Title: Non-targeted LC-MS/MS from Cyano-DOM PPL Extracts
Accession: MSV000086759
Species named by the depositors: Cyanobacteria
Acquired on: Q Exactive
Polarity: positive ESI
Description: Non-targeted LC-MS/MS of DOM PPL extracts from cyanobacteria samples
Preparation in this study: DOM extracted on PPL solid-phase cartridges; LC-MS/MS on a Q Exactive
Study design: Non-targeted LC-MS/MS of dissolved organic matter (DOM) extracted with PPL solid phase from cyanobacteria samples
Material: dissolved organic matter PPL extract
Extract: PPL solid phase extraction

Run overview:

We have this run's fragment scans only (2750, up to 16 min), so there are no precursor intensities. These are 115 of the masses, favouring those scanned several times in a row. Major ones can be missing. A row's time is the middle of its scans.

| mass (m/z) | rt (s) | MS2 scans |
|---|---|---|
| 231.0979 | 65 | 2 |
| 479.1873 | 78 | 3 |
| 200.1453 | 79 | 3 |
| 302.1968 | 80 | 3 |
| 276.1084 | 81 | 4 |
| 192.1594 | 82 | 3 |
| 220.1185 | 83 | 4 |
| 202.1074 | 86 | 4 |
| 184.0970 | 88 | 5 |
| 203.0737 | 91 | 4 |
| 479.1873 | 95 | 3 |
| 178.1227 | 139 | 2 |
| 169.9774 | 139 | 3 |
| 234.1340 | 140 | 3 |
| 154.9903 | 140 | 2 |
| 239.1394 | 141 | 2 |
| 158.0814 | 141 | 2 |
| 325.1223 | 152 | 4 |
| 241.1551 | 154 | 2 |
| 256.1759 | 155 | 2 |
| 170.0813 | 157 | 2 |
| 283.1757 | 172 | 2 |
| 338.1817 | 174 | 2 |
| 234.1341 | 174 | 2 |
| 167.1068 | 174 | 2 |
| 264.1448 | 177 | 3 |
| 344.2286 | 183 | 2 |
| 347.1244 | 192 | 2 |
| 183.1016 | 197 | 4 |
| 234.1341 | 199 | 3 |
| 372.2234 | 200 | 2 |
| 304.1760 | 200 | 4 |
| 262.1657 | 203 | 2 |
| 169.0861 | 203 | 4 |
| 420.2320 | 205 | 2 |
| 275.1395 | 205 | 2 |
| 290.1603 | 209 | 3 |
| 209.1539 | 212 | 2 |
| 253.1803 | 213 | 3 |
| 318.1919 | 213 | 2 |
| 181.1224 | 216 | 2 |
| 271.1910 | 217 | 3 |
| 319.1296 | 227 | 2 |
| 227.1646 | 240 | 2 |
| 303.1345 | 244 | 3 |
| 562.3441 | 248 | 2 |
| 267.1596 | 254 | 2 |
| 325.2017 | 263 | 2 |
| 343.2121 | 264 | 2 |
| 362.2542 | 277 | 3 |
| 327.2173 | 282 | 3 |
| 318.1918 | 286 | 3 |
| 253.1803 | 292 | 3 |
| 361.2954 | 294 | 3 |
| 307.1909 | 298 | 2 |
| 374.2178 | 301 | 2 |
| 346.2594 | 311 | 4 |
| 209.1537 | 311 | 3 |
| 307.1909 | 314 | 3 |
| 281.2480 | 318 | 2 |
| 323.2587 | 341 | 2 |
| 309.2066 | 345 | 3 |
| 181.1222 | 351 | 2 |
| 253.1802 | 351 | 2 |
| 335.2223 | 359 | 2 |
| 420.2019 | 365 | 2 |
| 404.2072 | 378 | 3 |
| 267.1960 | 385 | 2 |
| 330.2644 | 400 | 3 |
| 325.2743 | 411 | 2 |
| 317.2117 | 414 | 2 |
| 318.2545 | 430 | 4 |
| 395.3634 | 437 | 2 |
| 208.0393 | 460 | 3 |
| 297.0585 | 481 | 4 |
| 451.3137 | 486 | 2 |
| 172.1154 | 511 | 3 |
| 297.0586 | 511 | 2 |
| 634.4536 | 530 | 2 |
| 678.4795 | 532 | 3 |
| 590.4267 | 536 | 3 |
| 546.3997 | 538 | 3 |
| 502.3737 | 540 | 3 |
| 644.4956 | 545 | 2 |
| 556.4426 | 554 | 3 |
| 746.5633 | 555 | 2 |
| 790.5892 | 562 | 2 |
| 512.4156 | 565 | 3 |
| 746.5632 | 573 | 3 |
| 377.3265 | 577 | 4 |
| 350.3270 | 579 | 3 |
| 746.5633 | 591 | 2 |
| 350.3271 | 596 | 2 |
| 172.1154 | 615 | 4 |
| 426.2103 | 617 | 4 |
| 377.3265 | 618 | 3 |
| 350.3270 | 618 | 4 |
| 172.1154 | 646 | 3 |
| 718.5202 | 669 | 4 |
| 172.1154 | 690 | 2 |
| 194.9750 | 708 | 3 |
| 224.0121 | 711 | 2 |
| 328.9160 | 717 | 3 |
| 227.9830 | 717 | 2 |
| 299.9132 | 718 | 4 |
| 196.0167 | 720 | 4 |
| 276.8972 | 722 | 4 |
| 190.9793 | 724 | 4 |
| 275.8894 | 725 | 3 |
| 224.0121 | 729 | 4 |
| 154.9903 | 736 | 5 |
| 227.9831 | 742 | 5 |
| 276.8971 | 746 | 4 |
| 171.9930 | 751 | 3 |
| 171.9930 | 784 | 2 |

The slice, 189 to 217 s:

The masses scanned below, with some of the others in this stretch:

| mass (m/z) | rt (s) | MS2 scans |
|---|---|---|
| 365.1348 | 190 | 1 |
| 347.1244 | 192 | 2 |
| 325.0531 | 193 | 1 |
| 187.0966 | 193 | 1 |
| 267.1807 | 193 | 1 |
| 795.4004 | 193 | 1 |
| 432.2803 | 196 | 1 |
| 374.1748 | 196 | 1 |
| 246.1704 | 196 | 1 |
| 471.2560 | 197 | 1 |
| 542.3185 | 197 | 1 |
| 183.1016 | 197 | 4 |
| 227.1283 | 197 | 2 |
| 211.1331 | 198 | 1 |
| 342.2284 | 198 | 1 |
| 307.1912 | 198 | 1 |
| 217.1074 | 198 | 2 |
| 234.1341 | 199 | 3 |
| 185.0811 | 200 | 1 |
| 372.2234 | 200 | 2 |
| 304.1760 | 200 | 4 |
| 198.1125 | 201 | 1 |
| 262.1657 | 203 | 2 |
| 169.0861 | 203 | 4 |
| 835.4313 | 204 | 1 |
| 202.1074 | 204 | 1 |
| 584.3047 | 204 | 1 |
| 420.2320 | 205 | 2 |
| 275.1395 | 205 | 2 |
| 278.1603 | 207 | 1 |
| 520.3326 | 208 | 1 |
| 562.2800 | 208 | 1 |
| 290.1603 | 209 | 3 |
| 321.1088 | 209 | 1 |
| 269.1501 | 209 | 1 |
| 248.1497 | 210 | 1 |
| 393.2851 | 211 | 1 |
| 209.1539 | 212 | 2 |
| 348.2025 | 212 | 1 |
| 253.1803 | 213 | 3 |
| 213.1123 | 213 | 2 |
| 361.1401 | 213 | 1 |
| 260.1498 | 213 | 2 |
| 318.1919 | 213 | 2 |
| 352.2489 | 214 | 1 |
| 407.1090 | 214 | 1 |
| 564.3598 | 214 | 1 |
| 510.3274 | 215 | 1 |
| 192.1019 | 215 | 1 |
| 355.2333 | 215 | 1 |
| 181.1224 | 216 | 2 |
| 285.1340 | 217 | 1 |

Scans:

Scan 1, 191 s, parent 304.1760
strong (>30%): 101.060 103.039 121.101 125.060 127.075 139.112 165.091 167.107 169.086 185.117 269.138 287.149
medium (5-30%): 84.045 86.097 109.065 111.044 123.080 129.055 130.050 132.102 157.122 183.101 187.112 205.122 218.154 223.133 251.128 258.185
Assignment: The ion is C14H26NO6+. (p = 1.00).
Peak assignments: m/z 287.149 C14H23O6+ (NH3 lost) | m/z 269.138 C14H21O5+ (H2O + NH3 lost) | m/z 251.128 C14H19O4+ (2 H2O + NH3 lost) | m/z 223.133 C13H19O3+ | m/z 205.122 C13H17O2+ | m/z 187.112 C13H15O+ | m/z 185.117 C10H17O3+ | m/z 183.101 C10H15O3+ | m/z 169.086 C9H13O3+ | m/z 167.107 C10H15O2+ | m/z 165.091 C10H13O2+ | m/z 157.122 C9H17O2+ | m/z 139.112 C9H15O+ | m/z 129.055 C6H9O3+ | m/z 127.075 C7H11O2+ | m/z 125.060 C7H9O2+ | m/z 123.080 C8H11O+ | m/z 121.101 C9H13+ | m/z 111.044 C6H7O2+ | m/z 109.065 C7H9O+ | m/z 103.039 C4H7O3+ | m/z 101.060 C5H9O2+

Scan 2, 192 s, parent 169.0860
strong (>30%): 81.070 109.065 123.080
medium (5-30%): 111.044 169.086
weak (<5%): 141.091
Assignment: The ion is C9H13O3+. (p = 1.00).
Peak assignments: m/z 169.086 C9H13O3+ (precursor) | m/z 141.091 C8H13O2+ (CO lost) | m/z 123.080 C8H11O+ (CH2O2 lost) | m/z 111.044 C6H7O2+ (C3H6O lost) | m/z 109.065 C7H9O+ (C2H4O2 lost) | m/z 81.070 C6H9+ (C3H4O3 lost)

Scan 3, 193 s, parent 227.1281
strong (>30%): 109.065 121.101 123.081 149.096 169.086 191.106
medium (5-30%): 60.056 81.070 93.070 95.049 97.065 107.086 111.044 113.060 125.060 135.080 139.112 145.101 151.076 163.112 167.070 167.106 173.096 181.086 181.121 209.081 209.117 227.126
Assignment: C12H19O4+; most likely C12H18O4 as [M+H]+. No structure assigned. (p = 0.85).
Peak assignments: m/z 227.126 C12H19O4+ (precursor) | m/z 209.117 C12H17O3+ (H2O lost) | m/z 191.106 C12H15O2+ (2 H2O lost) | m/z 181.121 C11H17O2+ (CH2O2 lost) | m/z 181.086 C10H13O3+ (C2H6O lost) | m/z 173.096 C12H13O+ (3 H2O lost) | m/z 169.086 C9H13O3+ (C3H6O lost) | m/z 167.106 C10H15O2+ (C2H4O2 lost) | m/z 167.070 C9H11O3+ (C3H8O lost) | m/z 163.112 C11H15O+ (CH2O2 + H2O lost) | m/z 151.076 C9H11O2+ (C3H8O2 lost) | m/z 149.096 C10H13O+ (C2H6O3 lost) | m/z 145.101 C11H13+ | m/z 139.112 C9H15O+ (C3H4O3 lost) | m/z 135.080 C9H11O+ (C3H8O3 lost) | m/z 125.060 C7H9O2+ | m/z 123.081 C8H11O+ | m/z 121.101 C9H13+ | m/z 113.060 C6H9O2+ | m/z 111.044 C6H7O2+ | m/z 109.065 C7H9O+ | m/z 107.086 C8H11+ | m/z 97.065 C6H9O+ | m/z 95.049 C6H7O+ | m/z 93.070 C7H9+ | m/z 81.070 C6H9+

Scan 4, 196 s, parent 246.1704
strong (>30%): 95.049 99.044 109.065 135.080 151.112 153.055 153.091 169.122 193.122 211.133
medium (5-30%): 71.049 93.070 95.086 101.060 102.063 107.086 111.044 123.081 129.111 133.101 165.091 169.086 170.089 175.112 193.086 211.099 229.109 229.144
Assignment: The ion is C12H24NO4+. (p = 1.00).
Peak assignments: m/z 229.144 C12H21O4+ (NH3 lost) | m/z 211.133 C12H19O3+ (H2O + NH3 lost) | m/z 193.122 C12H17O2+ (2 H2O + NH3 lost) | m/z 175.112 C12H15O+ | m/z 169.122 C10H17O2+ (C2H7NO2 lost) | m/z 169.086 C9H13O3+ | m/z 165.091 C10H13O2+ | m/z 153.091 C9H13O2+ | m/z 151.112 C10H15O+ | m/z 135.080 C9H11O+ | m/z 133.101 C10H13+ | m/z 123.081 C8H11O+ | m/z 111.044 C6H7O2+ | m/z 109.065 C7H9O+ | m/z 107.086 C8H11+ | m/z 101.060 C5H9O2+ | m/z 99.044 C5H7O2+ | m/z 95.086 C7H11+ | m/z 95.049 C6H7O+ | m/z 93.070 C7H9+ | m/z 71.049 C4H7O+

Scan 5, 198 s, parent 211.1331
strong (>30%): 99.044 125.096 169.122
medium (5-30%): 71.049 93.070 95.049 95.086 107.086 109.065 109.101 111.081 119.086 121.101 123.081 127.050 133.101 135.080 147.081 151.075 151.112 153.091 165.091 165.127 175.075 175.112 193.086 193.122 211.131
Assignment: The ion is C12H19O3+. (p = 1.00).
Peak assignments: m/z 211.131 C12H19O3+ (precursor) | m/z 193.122 C12H17O2+ (H2O lost) | m/z 175.112 C12H15O+ (2 H2O lost) | m/z 169.122 C10H17O2+ (C2H2O lost) | m/z 165.127 C11H17O+ (CH2O2 lost) | m/z 165.091 C10H13O2+ (C2H6O lost) | m/z 153.091 C9H13O2+ (C3H6O lost) | m/z 151.112 C10H15O+ (C2H4O2 lost) | m/z 151.075 C9H11O2+ (C3H8O lost) | m/z 147.081 C10H11O+ | m/z 135.080 C9H11O+ (C3H8O2 lost) | m/z 133.101 C10H13+ (C2H6O3 lost) | m/z 125.096 C8H13O+ (C4H6O2 lost) | m/z 123.081 C8H11O+ (C4H8O2 lost) | m/z 121.101 C9H13+ (C3H6O3 lost) | m/z 119.086 C9H11+ (C3H8O3 lost) | m/z 111.081 C7H11O+ | m/z 109.101 C8H13+ | m/z 109.065 C7H9O+ | m/z 107.086 C8H11+ | m/z 99.044 C5H7O2+ | m/z 95.086 C7H11+ | m/z 95.049 C6H7O+ | m/z 93.070 C7H9+ | m/z 71.049 C4H7O+

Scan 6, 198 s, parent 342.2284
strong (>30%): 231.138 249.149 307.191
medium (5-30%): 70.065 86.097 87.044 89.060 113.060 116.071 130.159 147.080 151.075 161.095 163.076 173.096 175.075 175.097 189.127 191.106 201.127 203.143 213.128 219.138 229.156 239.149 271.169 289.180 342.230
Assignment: C18H32NO5+; most likely C18H28O5 as [M+NH4]+. No structure assigned. (p = 0.93).
Peak assignments: m/z 342.230 C18H32NO5+ (precursor) | m/z 307.191 C18H27O4+ (H2O + NH3 lost) | m/z 289.180 C18H25O3+ (2 H2O + NH3 lost) | m/z 271.169 C18H23O2+ | m/z 249.149 C15H21O3+ | m/z 231.138 C15H19O2+ | m/z 213.128 C15H17O+ | m/z 175.097 C8H15O4+ | m/z 175.075 C11H11O2+ | m/z 173.096 C12H13O+ | m/z 163.076 C10H11O2+ | m/z 161.095 C11H13O+ | m/z 151.075 C9H11O2+ | m/z 147.080 C10H11O+ | m/z 113.060 C6H9O2+ | m/z 87.044 C4H7O2+

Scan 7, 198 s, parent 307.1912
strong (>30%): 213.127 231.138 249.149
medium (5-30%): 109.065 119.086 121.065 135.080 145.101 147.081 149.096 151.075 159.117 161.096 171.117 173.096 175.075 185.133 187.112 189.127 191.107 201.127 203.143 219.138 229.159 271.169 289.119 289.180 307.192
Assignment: Appears at about the same time as scan 6, and together they fit one molecule, C18H28O5, as [M+NH4]+ there and [M+H-H2O]+ here. So this ion is probably C18H27O4+.
Peak assignments: m/z 307.192 C18H27O4+ (precursor) | m/z 289.180 C18H25O3+ (H2O lost) | m/z 271.169 C18H23O2+ (2 H2O lost) | m/z 249.149 C15H21O3+ (C3H6O lost) | m/z 231.138 C15H19O2+ (C3H8O2 lost) | m/z 229.159 C16H21O+ (C2H6O3 lost) | m/z 219.138 C14H19O2+ (C4H8O2 lost) | m/z 213.127 C15H17O+ | m/z 203.143 C14H19O+ | m/z 201.127 C14H17O+ | m/z 191.107 C12H15O2+ | m/z 189.127 C13H17O+ | m/z 187.112 C13H15O+ | m/z 185.133 C14H17+ | m/z 175.075 C11H11O2+ | m/z 173.096 C12H13O+ | m/z 171.117 C13H15+ | m/z 161.096 C11H13O+ | m/z 159.117 C12H15+ | m/z 151.075 C9H11O2+ | m/z 149.096 C10H13O+ | m/z 147.081 C10H11O+ | m/z 145.101 C11H13+ | m/z 135.080 C9H11O+ | m/z 121.065 C8H9O+ | m/z 119.086 C9H11+ | m/z 109.065 C7H9O+

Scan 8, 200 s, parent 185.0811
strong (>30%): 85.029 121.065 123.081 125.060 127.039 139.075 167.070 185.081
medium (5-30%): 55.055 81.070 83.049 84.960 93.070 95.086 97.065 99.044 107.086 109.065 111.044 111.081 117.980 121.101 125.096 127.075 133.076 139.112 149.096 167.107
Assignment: The ion is C9H13O4+. (p = 0.98).
Peak assignments: m/z 185.081 C9H13O4+ (precursor) | m/z 167.070 C9H11O3+ (H2O lost) | m/z 139.075 C8H11O2+ (CH2O2 lost) | m/z 127.075 C7H11O2+ (C2H2O2 lost) | m/z 127.039 C6H7O3+ (C3H6O lost) | m/z 125.060 C7H9O2+ (C2H4O2 lost) | m/z 123.081 C8H11O+ (CH2O3 lost) | m/z 121.065 C8H9O+ (CH2O2 + H2O lost) | m/z 111.081 C7H11O+ (C2H2O3 lost) | m/z 111.044 C6H7O2+ (C3H6O2 lost) | m/z 109.065 C7H9O+ (C2H4O3 lost) | m/z 107.086 C8H11+ (CH2O4 lost) | m/z 99.044 C5H7O2+ (C4H6O2 lost) | m/z 97.065 C6H9O+ (C3H4O3 lost) | m/z 95.086 C7H11+ (C2H2O4 lost) | m/z 93.070 C7H9+ (C2H4O4 lost) | m/z 85.029 C4H5O2+ | m/z 83.049 C5H7O+ | m/z 81.070 C6H9+ | m/z 55.055 C4H7+

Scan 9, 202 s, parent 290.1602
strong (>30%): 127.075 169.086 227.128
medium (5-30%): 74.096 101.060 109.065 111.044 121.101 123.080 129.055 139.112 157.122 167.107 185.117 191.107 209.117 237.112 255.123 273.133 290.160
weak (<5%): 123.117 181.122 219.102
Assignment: The ion is C13H24NO6+. (p = 0.99).
Peak assignments: m/z 290.160 C13H24NO6+ (precursor) | m/z 273.133 C13H21O6+ (NH3 lost) | m/z 255.123 C13H19O5+ (H2O + NH3 lost) | m/z 237.112 C13H17O4+ (2 H2O + NH3 lost) | m/z 227.128 C12H19O4+ (CH5NO2 lost) | m/z 219.102 C13H15O3+ | m/z 209.117 C12H17O3+ | m/z 191.107 C12H15O2+ | m/z 185.117 C10H17O3+ | m/z 181.122 C11H17O2+ | m/z 169.086 C9H13O3+ | m/z 167.107 C10H15O2+ | m/z 157.122 C9H17O2+ | m/z 139.112 C9H15O+ | m/z 129.055 C6H9O3+ | m/z 127.075 C7H11O2+ | m/z 123.117 C9H15+ | m/z 123.080 C8H11O+ | m/z 121.101 C9H13+ | m/z 111.044 C6H7O2+ | m/z 109.065 C7H9O+ | m/z 101.060 C5H9O2+

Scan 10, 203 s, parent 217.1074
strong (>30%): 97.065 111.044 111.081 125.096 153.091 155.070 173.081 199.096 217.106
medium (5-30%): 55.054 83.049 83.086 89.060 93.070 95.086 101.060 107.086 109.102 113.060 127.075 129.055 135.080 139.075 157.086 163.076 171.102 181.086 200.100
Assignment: The ion is C10H17O5+. (p = 0.98).
Peak assignments: m/z 217.106 C10H17O5+ (precursor) | m/z 199.096 C10H15O4+ (H2O lost) | m/z 181.086 C10H13O3+ (2 H2O lost) | m/z 173.081 C8H13O4+ (C2H4O lost) | m/z 171.102 C9H15O3+ (CH2O2 lost) | m/z 163.076 C10H11O2+ (3 H2O lost) | m/z 157.086 C8H13O3+ (C2H4O2 lost) | m/z 155.070 C8H11O3+ (C2H6O2 lost) | m/z 153.091 C9H13O2+ (CH2O2 + H2O lost) | m/z 139.075 C8H11O2+ (C2H6O3 lost) | m/z 135.080 C9H11O+ | m/z 129.055 C6H9O3+ (C4H8O2 lost) | m/z 127.075 C7H11O2+ (C3H6O3 lost) | m/z 125.096 C8H13O+ (C2H4O4 lost) | m/z 113.060 C6H9O2+ | m/z 111.081 C7H11O+ | m/z 111.044 C6H7O2+ | m/z 109.102 C8H13+ | m/z 107.086 C8H11+ | m/z 101.060 C5H9O2+ | m/z 97.065 C6H9O+ | m/z 95.086 C7H11+ | m/z 93.070 C7H9+ | m/z 89.060 C4H9O2+ | m/z 83.086 C6H11+ | m/z 83.049 C5H7O+ | m/z 55.054 C4H7+

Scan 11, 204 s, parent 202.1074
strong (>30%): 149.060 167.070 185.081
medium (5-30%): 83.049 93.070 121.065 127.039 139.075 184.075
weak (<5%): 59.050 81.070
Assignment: C9H16NO4+; most likely C9H12O4 as [M+NH4]+. No structure assigned. (p = 0.95).
Peak assignments: m/z 185.081 C9H13O4+ (NH3 lost) | m/z 167.070 C9H11O3+ (H2O + NH3 lost) | m/z 149.060 C9H9O2+ (2 H2O + NH3 lost) | m/z 139.075 C8H11O2+ (CH5NO2 lost) | m/z 127.039 C6H7O3+ (C3H9NO lost) | m/z 121.065 C8H9O+ | m/z 93.070 C7H9+ | m/z 83.049 C5H7O+ | m/z 81.070 C6H9+ | m/z 59.050 C3H7O+

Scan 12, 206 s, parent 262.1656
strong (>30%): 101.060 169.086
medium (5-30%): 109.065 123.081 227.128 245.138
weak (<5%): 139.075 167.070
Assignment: C12H24NO5+; most likely C12H20O5 as [M+NH4]+. No structure assigned. (p = 0.96).
Peak assignments: m/z 245.138 C12H21O5+ (NH3 lost) | m/z 227.128 C12H19O4+ (H2O + NH3 lost) | m/z 169.086 C9H13O3+ | m/z 167.070 C9H11O3+ | m/z 139.075 C8H11O2+ | m/z 123.081 C8H11O+ | m/z 109.065 C7H9O+ | m/z 101.060 C5H9O2+

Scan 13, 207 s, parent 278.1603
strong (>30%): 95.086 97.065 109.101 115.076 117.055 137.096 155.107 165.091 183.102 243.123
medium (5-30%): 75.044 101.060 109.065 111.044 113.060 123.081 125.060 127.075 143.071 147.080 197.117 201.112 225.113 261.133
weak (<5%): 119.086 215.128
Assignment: C12H24NO6+; most likely C12H20O6 as [M+NH4]+. No structure assigned. (p = 0.99).
Peak assignments: m/z 261.133 C12H21O6+ (NH3 lost) | m/z 243.123 C12H19O5+ (H2O + NH3 lost) | m/z 225.113 C12H17O4+ (2 H2O + NH3 lost) | m/z 215.128 C11H19O4+ (CH5NO2 lost) | m/z 201.112 C10H17O4+ (C2H7NO2 lost) | m/z 197.117 C11H17O3+ | m/z 183.102 C10H15O3+ | m/z 165.091 C10H13O2+ | m/z 155.107 C9H15O2+ | m/z 147.080 C10H11O+ | m/z 143.071 C7H11O3+ | m/z 137.096 C9H13O+ | m/z 127.075 C7H11O2+ | m/z 125.060 C7H9O2+ | m/z 123.081 C8H11O+ | m/z 119.086 C9H11+ | m/z 117.055 C5H9O3+ | m/z 115.076 C6H11O2+ | m/z 113.060 C6H9O2+ | m/z 111.044 C6H7O2+ | m/z 109.101 C8H13+ | m/z 109.065 C7H9O+ | m/z 101.060 C5H9O2+ | m/z 97.065 C6H9O+ | m/z 95.086 C7H11+ | m/z 75.044 C3H7O2+

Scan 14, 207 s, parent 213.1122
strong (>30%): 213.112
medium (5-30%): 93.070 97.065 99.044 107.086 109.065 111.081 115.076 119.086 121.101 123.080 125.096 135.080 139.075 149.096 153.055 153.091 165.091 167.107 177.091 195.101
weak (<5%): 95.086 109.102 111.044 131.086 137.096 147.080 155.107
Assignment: The ion is C11H17O4+. (p = 0.97).
Peak assignments: m/z 213.112 C11H17O4+ (precursor) | m/z 195.101 C11H15O3+ (H2O lost) | m/z 177.091 C11H13O2+ (2 H2O lost) | m/z 167.107 C10H15O2+ (CH2O2 lost) | m/z 165.091 C10H13O2+ (CH4O2 lost) | m/z 155.107 C9H15O2+ (C2H2O2 lost) | m/z 153.091 C9H13O2+ (C2H4O2 lost) | m/z 153.055 C8H9O3+ (C3H8O lost) | m/z 149.096 C10H13O+ (CH2O2 + H2O lost) | m/z 147.080 C10H11O+ | m/z 139.075 C8H11O2+ (C3H6O2 lost) | m/z 137.096 C9H13O+ (C2H4O3 lost) | m/z 135.080 C9H11O+ (C2H6O3 lost) | m/z 131.086 C10H11+ | m/z 125.096 C8H13O+ (C3H4O3 lost) | m/z 123.080 C8H11O+ (C3H6O3 lost) | m/z 121.101 C9H13+ (C2H4O4 lost) | m/z 119.086 C9H11+ (C2H6O4 lost) | m/z 115.076 C6H11O2+ (C5H6O2 lost) | m/z 111.081 C7H11O+ | m/z 111.044 C6H7O2+ | m/z 109.102 C8H13+ | m/z 109.065 C7H9O+ | m/z 107.086 C8H11+ | m/z 99.044 C5H7O2+ | m/z 97.065 C6H9O+ | m/z 95.086 C7H11+ | m/z 93.070 C7H9+

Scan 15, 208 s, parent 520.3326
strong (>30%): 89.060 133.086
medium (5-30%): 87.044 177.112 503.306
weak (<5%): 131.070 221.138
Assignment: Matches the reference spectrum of undecaethylene glycol. Formula C22H46O12, ion [M+NH4]+, structure OCCOCCOCCOCCOCCOCCOCCOCCOCCOCCOCCO.
Peak assignments: m/z 503.306 C22H47O12+ (NH3 lost) | m/z 221.138 C10H21O5+ | m/z 177.112 C8H17O4+ | m/z 133.086 C6H13O3+ | m/z 131.070 C6H11O3+ | m/z 89.060 C4H9O2+ | m/z 87.044 C4H7O2+

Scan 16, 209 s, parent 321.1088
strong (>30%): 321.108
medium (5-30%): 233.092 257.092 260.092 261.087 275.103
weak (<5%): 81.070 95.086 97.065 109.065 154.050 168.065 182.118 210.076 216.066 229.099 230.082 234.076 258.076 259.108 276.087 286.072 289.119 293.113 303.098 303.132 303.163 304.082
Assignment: The ion is C15H17N2O6+. (p = 1.00).
Peak assignments: m/z 321.108 C15H17N2O6+ (precursor) | m/z 304.082 C15H14NO6+ (NH3 lost) | m/z 303.098 C15H15N2O5+ (H2O lost) | m/z 293.113 C14H17N2O5+ (CO lost) | m/z 286.072 C15H12NO5+ (H2O + NH3 lost) | m/z 276.087 C14H14NO5+ (CH3NO lost) | m/z 275.103 C14H15N2O4+ (CH2O2 lost) | m/z 261.087 C13H13N2O4+ (C2H4O2 lost) | m/z 260.092 C14H14NO4+ (CH3NO2 lost) | m/z 259.108 C14H15N2O3+ (CH2O3 lost) | m/z 258.076 C14H12NO4+ (CH5NO2 lost) | m/z 257.092 C14H13N2O3+ (CH2O2 + H2O lost) | m/z 234.076 C12H12NO4+ (C3H5NO2 lost) | m/z 233.092 C12H13N2O3+ (C3H4O3 lost) | m/z 230.082 C13H12NO3+ (C2H5NO3 lost) | m/z 216.066 C12H10NO3+ | m/z 210.076 C10H12NO4+ | m/z 168.065 C8H10NO3+ | m/z 154.050 C7H8NO3+ | m/z 109.065 C7H9O+ | m/z 97.065 C6H9O+ | m/z 95.086 C7H11+ | m/z 81.070 C6H9+

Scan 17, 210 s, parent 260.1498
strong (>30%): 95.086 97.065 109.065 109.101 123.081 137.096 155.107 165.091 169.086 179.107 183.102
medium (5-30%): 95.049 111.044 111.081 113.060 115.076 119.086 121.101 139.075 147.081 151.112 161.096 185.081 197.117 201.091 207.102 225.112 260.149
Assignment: The ion is C12H22NO5+. (p = 1.00).
Peak assignments: m/z 260.149 C12H22NO5+ (precursor) | m/z 225.112 C12H17O4+ (H2O + NH3 lost) | m/z 207.102 C12H15O3+ (2 H2O + NH3 lost) | m/z 197.117 C11H17O3+ (CH5NO2 lost) | m/z 185.081 C9H13O4+ (C3H9NO lost) | m/z 183.102 C10H15O3+ (C2H7NO2 lost) | m/z 179.107 C11H15O2+ | m/z 169.086 C9H13O3+ (C3H9NO2 lost) | m/z 165.091 C10H13O2+ | m/z 161.096 C11H13O+ | m/z 155.107 C9H15O2+ | m/z 151.112 C10H15O+ | m/z 147.081 C10H11O+ | m/z 139.075 C8H11O2+ | m/z 137.096 C9H13O+ | m/z 123.081 C8H11O+ | m/z 121.101 C9H13+ | m/z 119.086 C9H11+ | m/z 115.076 C6H11O2+ | m/z 113.060 C6H9O2+ | m/z 111.081 C7H11O+ | m/z 111.044 C6H7O2+ | m/z 109.101 C8H13+ | m/z 109.065 C7H9O+ | m/z 97.065 C6H9O+ | m/z 95.086 C7H11+ | m/z 95.049 C6H7O+

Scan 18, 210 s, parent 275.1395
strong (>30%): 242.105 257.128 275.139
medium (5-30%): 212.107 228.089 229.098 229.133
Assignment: C15H19N2O3+; most likely C15H18N2O3 as [M+H]+. No structure assigned. (p = 0.93).
Peak assignments: m/z 275.139 C15H19N2O3+ (precursor) | m/z 257.128 C15H17N2O2+ (H2O lost) | m/z 242.105 C14H14N2O2+• | m/z 229.133 C14H17N2O+ (CH2O2 lost) | m/z 229.098 C13H13N2O2+ (C2H6O lost) | m/z 228.089 C13H12N2O2+• | m/z 212.107 C14H14NO+ (CH5NO2 lost)

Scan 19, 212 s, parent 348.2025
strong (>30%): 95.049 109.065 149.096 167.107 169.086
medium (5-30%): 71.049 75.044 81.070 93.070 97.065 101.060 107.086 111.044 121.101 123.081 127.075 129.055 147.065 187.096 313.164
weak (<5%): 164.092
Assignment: C16H30NO7+; most likely C16H26O7 as [M+NH4]+. No structure assigned. (p = 0.99).
Peak assignments: m/z 313.164 C16H25O6+ (H2O + NH3 lost) | m/z 187.096 C9H15O4+ | m/z 169.086 C9H13O3+ | m/z 167.107 C10H15O2+ | m/z 164.092 C6H14NO4+ | m/z 149.096 C10H13O+ | m/z 147.065 C6H11O4+ | m/z 129.055 C6H9O3+ | m/z 127.075 C7H11O2+ | m/z 123.081 C8H11O+ | m/z 121.101 C9H13+ | m/z 111.044 C6H7O2+ | m/z 109.065 C7H9O+ | m/z 107.086 C8H11+ | m/z 101.060 C5H9O2+ | m/z 97.065 C6H9O+ | m/z 95.049 C6H7O+ | m/z 93.070 C7H9+ | m/z 81.070 C6H9+ | m/z 75.044 C3H7O2+ | m/z 71.049 C4H7O+

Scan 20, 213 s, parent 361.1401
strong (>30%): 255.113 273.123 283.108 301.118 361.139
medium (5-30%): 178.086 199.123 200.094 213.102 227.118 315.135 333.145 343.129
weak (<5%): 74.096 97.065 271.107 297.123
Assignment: C18H21N2O6+; most likely C18H20N2O6 as [M+H]+. No structure assigned. (p = 0.95).
Peak assignments: m/z 361.139 C18H21N2O6+ (precursor) | m/z 343.129 C18H19N2O5+ (H2O lost) | m/z 333.145 C17H21N2O5+ (CO lost) | m/z 315.135 C17H19N2O4+ (CH2O2 lost) | m/z 301.118 C16H17N2O4+ (C2H4O2 lost) | m/z 297.123 C17H17N2O3+ (CH2O2 + H2O lost) | m/z 283.108 C16H15N2O3+ (C2H6O3 lost) | m/z 273.123 C15H17N2O3+ (C3H4O3 lost) | m/z 271.107 C15H15N2O3+ (C3H6O3 lost) | m/z 255.113 C15H15N2O2+ | m/z 227.118 C14H15N2O+ | m/z 213.102 C13H13N2O+ | m/z 199.123 C13H15N2+ | m/z 178.086 C10H12NO2+ | m/z 97.065 C6H9O+ | m/z 74.096 C4H12N+
Possible structures for C18H20N2O6 [M+H]+ (probability): CC1=C(CCC(=O)O)C(=Cc2[nH]c(C=O)c(C)c2CCC(=O)O)NC1=O (in silico) 9% | Cc1c(-c2[nH]c(C=O)c(CCC(=O)O)c2C)[nH]c(C=O)c1CCC(=O)O (in silico) 3% | Cc1c(C=O)[nH]c(-c2[nH]c(C=O)c(C)c2CCC(=O)O)c1CCC(=O)O (in silico) 3% | other 85%

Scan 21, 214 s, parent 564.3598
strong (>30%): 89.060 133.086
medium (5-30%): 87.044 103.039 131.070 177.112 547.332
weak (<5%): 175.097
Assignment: [M+NH4]+ of C24H50O13. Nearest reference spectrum dodecaethylene glycol, OCCOCCOCCOCCOCCOCCOCCOCCOCCOCCOCCOCCO; the fit is partial, so an isomer is as likely.
Peak assignments: m/z 547.332 C24H51O13+ (NH3 lost) | m/z 177.112 C8H17O4+ | m/z 175.097 C8H15O4+ | m/z 133.086 C6H13O3+ | m/z 131.070 C6H11O3+ | m/z 89.060 C4H9O2+ | m/z 87.044 C4H7O2+

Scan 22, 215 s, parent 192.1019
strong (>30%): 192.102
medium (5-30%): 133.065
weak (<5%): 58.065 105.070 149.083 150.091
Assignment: The ion is C11H14NO2+. (p = 0.99).
Peak assignments: m/z 192.102 C11H14NO2+ (precursor) | m/z 150.091 C9H12NO+ (C2H2O lost) | m/z 133.065 C9H9O+ (C2H5NO lost) | m/z 105.070 C8H9+ (C3H5NO2 lost) | m/z 58.065 C3H8N+

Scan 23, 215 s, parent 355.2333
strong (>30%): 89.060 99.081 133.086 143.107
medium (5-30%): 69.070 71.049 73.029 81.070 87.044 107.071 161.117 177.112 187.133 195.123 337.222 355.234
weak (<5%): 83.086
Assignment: C16H35O8+; most likely C16H34O8 as [M+H]+. No structure assigned. (p = 0.97).
Peak assignments: m/z 355.234 C16H35O8+ (precursor) | m/z 337.222 C16H33O7+ (H2O lost) | m/z 195.123 C8H19O5+ | m/z 187.133 C10H19O3+ | m/z 177.112 C8H17O4+ | m/z 161.117 C8H17O3+ | m/z 143.107 C8H15O2+ | m/z 133.086 C6H13O3+ | m/z 107.071 C4H11O3+ | m/z 99.081 C6H11O+ | m/z 89.060 C4H9O2+ | m/z 87.044 C4H7O2+ | m/z 83.086 C6H11+ | m/z 81.070 C6H9+ | m/z 73.029 C3H5O2+ | m/z 71.049 C4H7O+ | m/z 69.070 C5H9+
Possible structures for C16H34O8 [M+H]+ (probability): CCC(CO)(COCCOCCO)COCCOCCOCCO (in silico) 15% | other 85%

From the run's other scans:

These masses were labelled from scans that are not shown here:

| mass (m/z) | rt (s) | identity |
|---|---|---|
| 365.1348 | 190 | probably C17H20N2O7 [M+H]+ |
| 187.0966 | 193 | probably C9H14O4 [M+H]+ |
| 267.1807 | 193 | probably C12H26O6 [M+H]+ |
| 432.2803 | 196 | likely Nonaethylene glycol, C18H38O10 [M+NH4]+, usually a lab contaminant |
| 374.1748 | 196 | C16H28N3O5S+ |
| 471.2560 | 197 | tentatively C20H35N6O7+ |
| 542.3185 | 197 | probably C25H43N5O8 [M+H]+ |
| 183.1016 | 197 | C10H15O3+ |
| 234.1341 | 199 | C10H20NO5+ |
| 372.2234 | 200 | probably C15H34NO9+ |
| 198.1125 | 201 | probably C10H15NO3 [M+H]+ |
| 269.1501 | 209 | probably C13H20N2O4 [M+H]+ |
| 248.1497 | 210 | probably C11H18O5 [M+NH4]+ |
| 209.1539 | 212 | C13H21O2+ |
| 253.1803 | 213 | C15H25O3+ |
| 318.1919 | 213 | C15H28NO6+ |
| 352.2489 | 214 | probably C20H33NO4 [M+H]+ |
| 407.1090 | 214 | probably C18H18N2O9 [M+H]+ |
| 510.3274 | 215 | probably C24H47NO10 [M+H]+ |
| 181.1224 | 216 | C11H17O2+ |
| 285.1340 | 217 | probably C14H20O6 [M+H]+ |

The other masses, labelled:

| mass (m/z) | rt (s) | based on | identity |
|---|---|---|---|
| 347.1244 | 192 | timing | probably [M+H-H2O]+ of the molecule that gives 365.1348 (C17H20N2O7) |
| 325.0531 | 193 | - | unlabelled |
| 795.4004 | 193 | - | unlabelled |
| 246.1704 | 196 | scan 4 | C12H24NO4+ |
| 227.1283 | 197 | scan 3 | probably C12H18O4 [M+H]+ |
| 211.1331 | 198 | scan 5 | C12H19O3+ |
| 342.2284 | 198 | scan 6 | probably C18H28O5 [M+NH4]+ |
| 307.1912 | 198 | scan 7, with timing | probably [M+H-H2O]+ of the molecule that gives 342.2284 (C18H28O5) |
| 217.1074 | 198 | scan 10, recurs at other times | C10H17O5+ (perhaps background, or a peak's tail) |
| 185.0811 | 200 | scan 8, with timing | probably [M+H]+ of the molecule that gives 202.1074 (C9H12O4) |
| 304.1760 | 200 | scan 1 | C14H26NO6+ |
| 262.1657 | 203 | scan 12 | probably C12H20O5 [M+NH4]+ |
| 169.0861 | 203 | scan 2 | C9H13O3+ |
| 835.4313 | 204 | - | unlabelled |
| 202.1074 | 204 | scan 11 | probably C9H12O4 [M+NH4]+ |
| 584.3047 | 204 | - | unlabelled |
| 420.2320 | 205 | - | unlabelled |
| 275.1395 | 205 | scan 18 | probably C15H18N2O3 [M+H]+ |
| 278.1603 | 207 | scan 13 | probably C12H20O6 [M+NH4]+ |
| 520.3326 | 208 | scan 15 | putatively undecaethylene glycol, C22H46O12 [M+NH4]+, usually a lab contaminant |
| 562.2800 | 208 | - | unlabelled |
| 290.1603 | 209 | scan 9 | C13H24NO6+ |
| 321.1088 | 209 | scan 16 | C15H17N2O6+ |
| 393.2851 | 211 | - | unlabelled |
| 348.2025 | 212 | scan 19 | probably C16H26O7 [M+NH4]+ |
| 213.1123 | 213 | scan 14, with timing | probably [M+H-H2O]+ of the molecule that gives 248.1497 (C11H18O5) |
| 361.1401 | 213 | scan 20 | probably C18H20N2O6 [M+H]+ |
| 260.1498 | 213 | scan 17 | C12H22NO5+ |
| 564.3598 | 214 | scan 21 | tentatively dodecaethylene glycol or an isomer, C24H50O13 [M+NH4]+, usually a lab contaminant |
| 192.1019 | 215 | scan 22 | C11H14NO2+ |
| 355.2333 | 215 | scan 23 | probably C16H34O8 [M+H]+ |

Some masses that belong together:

- At 190 s, 2 masses probably come from one molecule, C17H20N2O7: 365.1348 [M+H]+ and 347.1244 [M+H-H2O]+.
- At 198 s, 2 masses probably come from one molecule, C18H28O5: 342.2284 [M+NH4]+ and 307.1912 [M+H-H2O]+.
- At 204 s, 2 masses probably come from one molecule, C9H12O4: 202.1074 [M+NH4]+ and 185.0811 [M+H]+.
- At 210 s, 2 masses probably come from one molecule, C11H18O5: 248.1497 [M+NH4]+ and 213.1123 [M+H-H2O]+.